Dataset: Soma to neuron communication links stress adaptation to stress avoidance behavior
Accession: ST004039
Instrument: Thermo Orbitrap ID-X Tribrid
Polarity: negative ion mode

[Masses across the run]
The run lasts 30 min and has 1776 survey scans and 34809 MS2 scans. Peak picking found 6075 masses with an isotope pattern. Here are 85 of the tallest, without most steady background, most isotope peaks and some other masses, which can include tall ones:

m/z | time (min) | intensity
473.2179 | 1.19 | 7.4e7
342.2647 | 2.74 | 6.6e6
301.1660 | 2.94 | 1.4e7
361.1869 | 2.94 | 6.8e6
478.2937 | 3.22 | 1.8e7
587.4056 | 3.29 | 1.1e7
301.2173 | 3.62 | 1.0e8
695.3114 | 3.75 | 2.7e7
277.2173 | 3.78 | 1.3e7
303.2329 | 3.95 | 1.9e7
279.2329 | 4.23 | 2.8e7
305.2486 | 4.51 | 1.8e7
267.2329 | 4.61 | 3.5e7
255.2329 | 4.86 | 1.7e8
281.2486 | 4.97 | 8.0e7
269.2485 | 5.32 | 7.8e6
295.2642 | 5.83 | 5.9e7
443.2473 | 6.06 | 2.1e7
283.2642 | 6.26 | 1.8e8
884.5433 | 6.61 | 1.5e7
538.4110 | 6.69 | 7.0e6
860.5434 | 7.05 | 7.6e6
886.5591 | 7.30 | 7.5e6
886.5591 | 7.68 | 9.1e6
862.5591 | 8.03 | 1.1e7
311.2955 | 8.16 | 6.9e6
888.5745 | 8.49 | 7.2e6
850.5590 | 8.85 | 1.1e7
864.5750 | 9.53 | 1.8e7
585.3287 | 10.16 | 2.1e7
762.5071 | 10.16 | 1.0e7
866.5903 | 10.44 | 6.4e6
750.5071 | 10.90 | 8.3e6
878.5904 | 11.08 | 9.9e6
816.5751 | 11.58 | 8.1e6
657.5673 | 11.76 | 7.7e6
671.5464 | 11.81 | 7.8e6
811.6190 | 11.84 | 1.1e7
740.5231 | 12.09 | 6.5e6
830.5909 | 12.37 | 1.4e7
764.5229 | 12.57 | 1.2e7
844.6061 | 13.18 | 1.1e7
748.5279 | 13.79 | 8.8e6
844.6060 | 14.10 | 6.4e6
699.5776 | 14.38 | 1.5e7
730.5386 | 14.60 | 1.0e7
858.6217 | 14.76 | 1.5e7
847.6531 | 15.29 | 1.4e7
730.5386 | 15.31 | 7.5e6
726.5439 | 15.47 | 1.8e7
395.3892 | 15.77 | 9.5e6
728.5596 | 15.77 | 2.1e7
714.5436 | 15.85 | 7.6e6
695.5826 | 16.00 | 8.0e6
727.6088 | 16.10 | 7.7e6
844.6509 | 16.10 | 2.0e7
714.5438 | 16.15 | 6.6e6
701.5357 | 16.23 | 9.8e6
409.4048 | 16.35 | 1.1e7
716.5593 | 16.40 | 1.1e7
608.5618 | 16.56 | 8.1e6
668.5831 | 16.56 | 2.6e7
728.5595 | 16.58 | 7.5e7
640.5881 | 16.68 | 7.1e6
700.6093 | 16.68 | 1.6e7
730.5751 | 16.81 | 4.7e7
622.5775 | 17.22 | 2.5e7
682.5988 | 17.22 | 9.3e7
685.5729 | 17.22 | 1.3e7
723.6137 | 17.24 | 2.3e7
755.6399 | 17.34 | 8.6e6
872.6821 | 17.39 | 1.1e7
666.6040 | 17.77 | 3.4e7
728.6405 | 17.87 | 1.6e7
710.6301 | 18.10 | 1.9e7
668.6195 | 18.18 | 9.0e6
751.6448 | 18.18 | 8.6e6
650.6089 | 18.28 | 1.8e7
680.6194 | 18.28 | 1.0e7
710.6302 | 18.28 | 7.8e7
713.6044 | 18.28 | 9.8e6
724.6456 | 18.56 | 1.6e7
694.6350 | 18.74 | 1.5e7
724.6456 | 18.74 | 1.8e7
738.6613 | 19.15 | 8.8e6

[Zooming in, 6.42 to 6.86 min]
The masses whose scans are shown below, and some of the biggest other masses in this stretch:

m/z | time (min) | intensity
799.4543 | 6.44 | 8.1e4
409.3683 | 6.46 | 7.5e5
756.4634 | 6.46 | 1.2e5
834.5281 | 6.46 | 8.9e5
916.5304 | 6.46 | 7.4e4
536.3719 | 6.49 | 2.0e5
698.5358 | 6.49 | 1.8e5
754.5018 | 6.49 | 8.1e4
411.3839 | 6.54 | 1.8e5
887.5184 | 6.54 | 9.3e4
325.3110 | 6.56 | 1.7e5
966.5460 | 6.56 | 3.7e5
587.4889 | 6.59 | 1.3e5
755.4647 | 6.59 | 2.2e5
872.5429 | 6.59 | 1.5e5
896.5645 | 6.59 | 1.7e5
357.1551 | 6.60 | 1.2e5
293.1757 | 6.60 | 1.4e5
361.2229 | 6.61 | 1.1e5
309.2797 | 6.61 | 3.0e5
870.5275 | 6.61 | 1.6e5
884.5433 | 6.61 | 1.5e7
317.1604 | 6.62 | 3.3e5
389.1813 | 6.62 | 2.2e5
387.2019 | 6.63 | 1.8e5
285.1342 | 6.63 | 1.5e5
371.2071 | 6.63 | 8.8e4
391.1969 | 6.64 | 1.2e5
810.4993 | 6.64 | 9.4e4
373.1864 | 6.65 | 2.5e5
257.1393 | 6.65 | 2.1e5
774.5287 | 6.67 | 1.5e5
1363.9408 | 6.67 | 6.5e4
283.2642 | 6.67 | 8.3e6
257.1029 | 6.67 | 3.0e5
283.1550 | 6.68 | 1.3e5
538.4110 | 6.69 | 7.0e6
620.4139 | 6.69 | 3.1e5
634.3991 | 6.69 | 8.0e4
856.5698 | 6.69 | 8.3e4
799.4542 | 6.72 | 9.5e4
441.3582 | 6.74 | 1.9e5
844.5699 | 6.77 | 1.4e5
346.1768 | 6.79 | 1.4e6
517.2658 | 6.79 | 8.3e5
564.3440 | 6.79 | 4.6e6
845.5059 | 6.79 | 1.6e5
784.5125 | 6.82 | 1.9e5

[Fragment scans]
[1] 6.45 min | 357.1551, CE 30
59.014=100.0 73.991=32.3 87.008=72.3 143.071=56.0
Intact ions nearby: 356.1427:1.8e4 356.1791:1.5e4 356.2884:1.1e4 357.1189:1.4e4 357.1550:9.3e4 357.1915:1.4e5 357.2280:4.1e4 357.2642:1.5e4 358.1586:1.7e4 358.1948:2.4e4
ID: The ion is C17H25O8-.
Peak formulas, by exact mass: 59.014 C2H3O2-; 87.008 C3H3O3-; 143.071 C7H11O3-

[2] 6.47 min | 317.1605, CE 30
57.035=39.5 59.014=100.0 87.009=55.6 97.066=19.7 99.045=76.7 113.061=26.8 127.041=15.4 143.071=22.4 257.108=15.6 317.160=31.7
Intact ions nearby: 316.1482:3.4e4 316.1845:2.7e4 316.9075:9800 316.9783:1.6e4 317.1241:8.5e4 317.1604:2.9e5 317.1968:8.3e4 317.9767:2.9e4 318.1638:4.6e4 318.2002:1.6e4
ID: The ion is C15H25O7-.
Peak formulas, by exact mass: 57.035 C3H5O-; 59.014 C2H3O2-; 87.009 C3H3O3-; 97.066 C6H9O-; 99.045 C5H7O2-; 113.061 C6H9O2-; 127.041 C6H7O3-; 143.071 C7H11O3-; 317.160 C15H25O7- precursor

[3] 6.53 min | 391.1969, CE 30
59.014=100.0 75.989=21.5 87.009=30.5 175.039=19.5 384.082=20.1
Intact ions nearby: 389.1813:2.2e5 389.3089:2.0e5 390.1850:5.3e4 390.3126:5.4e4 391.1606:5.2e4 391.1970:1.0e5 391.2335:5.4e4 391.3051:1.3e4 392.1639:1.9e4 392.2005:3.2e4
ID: Ion formula probably C18H31O9-. The spectrum may be mixed.
Peak formulas, by exact mass: 59.014 C2H3O2-; 87.009 C3H3O3-; 175.039 C10H7O3-

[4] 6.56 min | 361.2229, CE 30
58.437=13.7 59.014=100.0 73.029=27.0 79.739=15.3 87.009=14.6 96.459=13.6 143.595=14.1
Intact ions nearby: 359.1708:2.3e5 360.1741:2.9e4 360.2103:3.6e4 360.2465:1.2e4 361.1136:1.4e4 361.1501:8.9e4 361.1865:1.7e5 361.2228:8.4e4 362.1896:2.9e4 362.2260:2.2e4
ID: The ion is C18H33O7-. The spectrum may be mixed.
Peak formulas, by exact mass: 59.014 C2H3O2-; 73.029 C3H5O2-; 87.009 C3H3O3-

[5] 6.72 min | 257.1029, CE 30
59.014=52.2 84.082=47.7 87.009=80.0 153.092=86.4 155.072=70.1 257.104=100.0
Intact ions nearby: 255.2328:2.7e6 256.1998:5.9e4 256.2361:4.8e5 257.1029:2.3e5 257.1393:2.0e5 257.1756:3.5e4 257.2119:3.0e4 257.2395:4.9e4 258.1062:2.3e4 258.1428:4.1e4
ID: The ion is C12H17O6-.
Peak formulas, by exact mass: 59.014 C2H3O2-; 87.009 C3H3O3-; 153.092 C9H13O2-; 155.072 C8H11O3-; 257.104 C12H17O6- precursor

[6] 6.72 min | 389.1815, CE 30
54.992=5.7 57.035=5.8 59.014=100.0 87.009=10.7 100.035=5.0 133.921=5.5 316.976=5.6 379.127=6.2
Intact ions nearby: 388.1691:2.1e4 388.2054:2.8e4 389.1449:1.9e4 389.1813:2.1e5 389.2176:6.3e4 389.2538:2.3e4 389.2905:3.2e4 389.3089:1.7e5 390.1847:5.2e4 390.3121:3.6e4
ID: The ion is C18H29O9-.
Peak formulas, by exact mass: 57.035 C3H5O-; 59.014 C2H3O2-; 87.009 C3H3O3-

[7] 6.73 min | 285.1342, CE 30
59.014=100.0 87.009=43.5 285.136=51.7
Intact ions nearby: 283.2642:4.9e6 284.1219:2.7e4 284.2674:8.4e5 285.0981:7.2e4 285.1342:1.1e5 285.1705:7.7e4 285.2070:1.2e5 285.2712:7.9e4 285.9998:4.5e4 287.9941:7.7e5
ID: The ion is C14H21O6-.
Peak formulas, by exact mass: 59.014 C2H3O2-; 87.009 C3H3O3-; 285.136 C14H21O6- precursor

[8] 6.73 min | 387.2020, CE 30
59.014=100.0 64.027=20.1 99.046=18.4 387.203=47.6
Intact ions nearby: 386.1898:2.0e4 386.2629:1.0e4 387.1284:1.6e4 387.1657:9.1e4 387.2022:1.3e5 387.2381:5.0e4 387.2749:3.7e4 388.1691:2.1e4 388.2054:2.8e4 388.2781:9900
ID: The ion is C19H31O8-.
Peak formulas, by exact mass: 59.014 C2H3O2-; 99.046 C5H7O2-; 387.203 C19H31O8- precursor

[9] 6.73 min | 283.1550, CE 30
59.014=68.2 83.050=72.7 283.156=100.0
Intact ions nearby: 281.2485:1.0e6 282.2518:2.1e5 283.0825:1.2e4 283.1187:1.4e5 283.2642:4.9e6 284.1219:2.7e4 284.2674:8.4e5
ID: The ion is C15H23O5-.
Peak formulas, by exact mass: 59.014 C2H3O2-; 83.050 C5H7O-; 283.156 C15H23O5- precursor

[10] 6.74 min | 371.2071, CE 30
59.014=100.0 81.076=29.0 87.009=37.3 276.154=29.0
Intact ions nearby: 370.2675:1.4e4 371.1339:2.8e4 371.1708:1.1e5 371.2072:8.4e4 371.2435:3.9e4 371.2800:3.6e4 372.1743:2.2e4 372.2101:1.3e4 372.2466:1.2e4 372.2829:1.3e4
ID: The ion is C19H31O7-.
Peak formulas, by exact mass: 59.014 C2H3O2-; 87.009 C3H3O3-

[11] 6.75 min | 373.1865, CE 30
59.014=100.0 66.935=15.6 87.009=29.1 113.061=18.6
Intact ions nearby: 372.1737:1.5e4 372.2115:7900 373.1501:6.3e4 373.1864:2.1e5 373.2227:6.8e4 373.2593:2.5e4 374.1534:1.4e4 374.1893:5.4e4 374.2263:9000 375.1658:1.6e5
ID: The ion is C18H29O8-.
Peak formulas, by exact mass: 59.014 C2H3O2-; 87.009 C3H3O3-; 113.061 C6H9O2-

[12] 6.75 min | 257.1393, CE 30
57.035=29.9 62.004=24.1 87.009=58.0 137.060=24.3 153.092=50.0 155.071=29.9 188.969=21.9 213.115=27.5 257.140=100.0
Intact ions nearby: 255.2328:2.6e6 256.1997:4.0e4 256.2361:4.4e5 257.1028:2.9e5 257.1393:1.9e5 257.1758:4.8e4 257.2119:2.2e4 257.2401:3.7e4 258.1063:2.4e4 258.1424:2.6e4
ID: The ion is C13H21O5-.
Peak formulas, by exact mass: 57.035 C3H5O-; 87.009 C3H3O3-; 137.060 C8H9O2-; 153.092 C9H13O2-; 155.071 C8H11O3-; 257.140 C13H21O5- precursor

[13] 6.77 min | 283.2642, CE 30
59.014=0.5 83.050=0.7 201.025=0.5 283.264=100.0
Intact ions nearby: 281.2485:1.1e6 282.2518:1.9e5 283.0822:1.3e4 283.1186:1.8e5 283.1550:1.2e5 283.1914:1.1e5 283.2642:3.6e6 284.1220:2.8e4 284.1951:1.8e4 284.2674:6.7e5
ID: The ion is C18H35O2-.
Peak formulas, by exact mass: 59.014 C2H3O2-; 83.050 C5H7O-; 283.264 C18H35O2- precursor

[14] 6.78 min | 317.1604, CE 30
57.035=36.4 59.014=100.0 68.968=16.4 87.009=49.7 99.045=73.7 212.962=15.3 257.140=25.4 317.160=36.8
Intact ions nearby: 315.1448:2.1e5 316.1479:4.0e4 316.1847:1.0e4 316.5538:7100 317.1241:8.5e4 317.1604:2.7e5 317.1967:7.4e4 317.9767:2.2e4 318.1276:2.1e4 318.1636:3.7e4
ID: The ion is C15H25O7-.
Peak formulas, by exact mass: 57.035 C3H5O-; 59.014 C2H3O2-; 87.009 C3H3O3-; 99.045 C5H7O2-; 257.140 C13H21O5-; 317.160 C15H25O7- precursor

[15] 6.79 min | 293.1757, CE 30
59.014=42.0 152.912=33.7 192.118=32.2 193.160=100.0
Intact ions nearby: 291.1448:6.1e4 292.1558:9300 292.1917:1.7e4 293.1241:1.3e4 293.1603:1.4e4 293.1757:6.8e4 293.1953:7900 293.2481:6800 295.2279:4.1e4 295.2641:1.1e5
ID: The ion is C17H25O4-.
Peak formulas, by exact mass: 59.014 C2H3O2-; 193.160 C13H21O-

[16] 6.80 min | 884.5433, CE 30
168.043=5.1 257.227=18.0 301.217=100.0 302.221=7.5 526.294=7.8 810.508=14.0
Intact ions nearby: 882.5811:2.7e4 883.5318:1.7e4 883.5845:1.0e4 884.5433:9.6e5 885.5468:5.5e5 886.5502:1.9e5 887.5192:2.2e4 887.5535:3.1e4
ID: PC 20:5_20:5, C48H76NO8P, [M+CH3COO]-; phosphatidylcholine by its class-specific fragments.
Peak formulas, by exact mass: 168.043 C4H11NO4P-; 257.227 C19H29-; 301.217 C20H29O2-; 526.294 C27H45NO7P-; 810.508 C47H73NO8P-

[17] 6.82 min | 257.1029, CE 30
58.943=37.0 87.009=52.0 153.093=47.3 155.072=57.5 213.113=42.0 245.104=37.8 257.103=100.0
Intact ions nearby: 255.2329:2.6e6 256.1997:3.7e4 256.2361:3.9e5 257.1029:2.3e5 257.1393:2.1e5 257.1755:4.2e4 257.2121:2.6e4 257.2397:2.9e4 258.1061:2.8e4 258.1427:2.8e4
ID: The ion is C12H17O6-.
Peak formulas, by exact mass: 87.009 C3H3O3-; 153.093 C9H13O2-; 155.072 C8H11O3-; 213.113 C11H17O4-; 257.103 C12H17O6- precursor

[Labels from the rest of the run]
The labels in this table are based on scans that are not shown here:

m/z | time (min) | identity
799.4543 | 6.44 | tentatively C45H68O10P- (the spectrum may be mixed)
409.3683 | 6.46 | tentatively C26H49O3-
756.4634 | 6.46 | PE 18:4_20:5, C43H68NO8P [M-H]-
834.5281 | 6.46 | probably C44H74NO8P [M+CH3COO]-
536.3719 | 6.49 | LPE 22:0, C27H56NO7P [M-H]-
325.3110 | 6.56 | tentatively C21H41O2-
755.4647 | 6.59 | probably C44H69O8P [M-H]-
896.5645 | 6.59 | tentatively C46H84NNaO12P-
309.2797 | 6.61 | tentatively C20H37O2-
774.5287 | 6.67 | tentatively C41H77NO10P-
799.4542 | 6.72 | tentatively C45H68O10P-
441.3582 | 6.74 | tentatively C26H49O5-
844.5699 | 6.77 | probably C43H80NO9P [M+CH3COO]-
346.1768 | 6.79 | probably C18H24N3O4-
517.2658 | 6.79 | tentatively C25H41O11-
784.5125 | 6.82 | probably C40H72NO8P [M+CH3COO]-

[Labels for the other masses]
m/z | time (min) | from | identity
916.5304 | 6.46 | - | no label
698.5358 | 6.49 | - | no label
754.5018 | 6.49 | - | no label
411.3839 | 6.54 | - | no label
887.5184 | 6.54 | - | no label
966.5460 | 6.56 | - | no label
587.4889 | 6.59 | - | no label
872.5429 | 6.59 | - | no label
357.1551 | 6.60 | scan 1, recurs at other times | C17H25O8- (perhaps background, or a peak's tail)
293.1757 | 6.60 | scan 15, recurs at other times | C17H25O4- (perhaps background, or a peak's tail)
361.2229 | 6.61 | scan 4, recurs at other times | C18H33O7- (the spectrum may be mixed) (perhaps background, or a peak's tail)
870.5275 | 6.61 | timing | probably [M+HCOO]- of the molecule that gives 884.5433 (PC 20:5_20:5)
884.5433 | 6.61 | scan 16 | PC 20:5_20:5, C48H76NO8P [M+CH3COO]-
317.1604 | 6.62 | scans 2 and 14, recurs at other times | C15H25O7- (perhaps background, or a peak's tail)
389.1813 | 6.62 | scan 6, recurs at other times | C18H29O9- (perhaps background, or a peak's tail)
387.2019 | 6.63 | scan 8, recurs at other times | C19H31O8- (perhaps background, or a peak's tail)
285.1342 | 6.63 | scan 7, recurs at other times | C14H21O6- (perhaps background, or a peak's tail)
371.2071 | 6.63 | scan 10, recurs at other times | C19H31O7- (perhaps background, or a peak's tail)
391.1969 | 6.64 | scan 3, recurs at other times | tentatively C18H31O9- (the spectrum may be mixed) (perhaps background, or a peak's tail)
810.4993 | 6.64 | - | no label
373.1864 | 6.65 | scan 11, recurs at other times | C18H29O8- (perhaps background, or a peak's tail)
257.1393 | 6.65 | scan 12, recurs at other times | C13H21O5- (perhaps background, or a peak's tail)
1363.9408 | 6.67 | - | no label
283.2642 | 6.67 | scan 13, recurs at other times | C18H35O2- (perhaps background, or a peak's tail)
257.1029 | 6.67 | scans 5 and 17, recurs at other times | C12H17O6- (perhaps background, or a peak's tail)
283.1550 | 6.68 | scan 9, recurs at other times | C15H23O5- (perhaps background, or a peak's tail)
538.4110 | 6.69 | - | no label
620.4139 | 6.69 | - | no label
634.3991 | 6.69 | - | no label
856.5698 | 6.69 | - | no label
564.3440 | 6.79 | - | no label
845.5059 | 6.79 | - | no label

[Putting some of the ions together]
- At 6.61 min, 2 masses probably come from one molecule, PC 20:5_20:5 (C48H76NO8P): 884.5433 [M+CH3COO]- and 870.5275 [M+HCOO]-.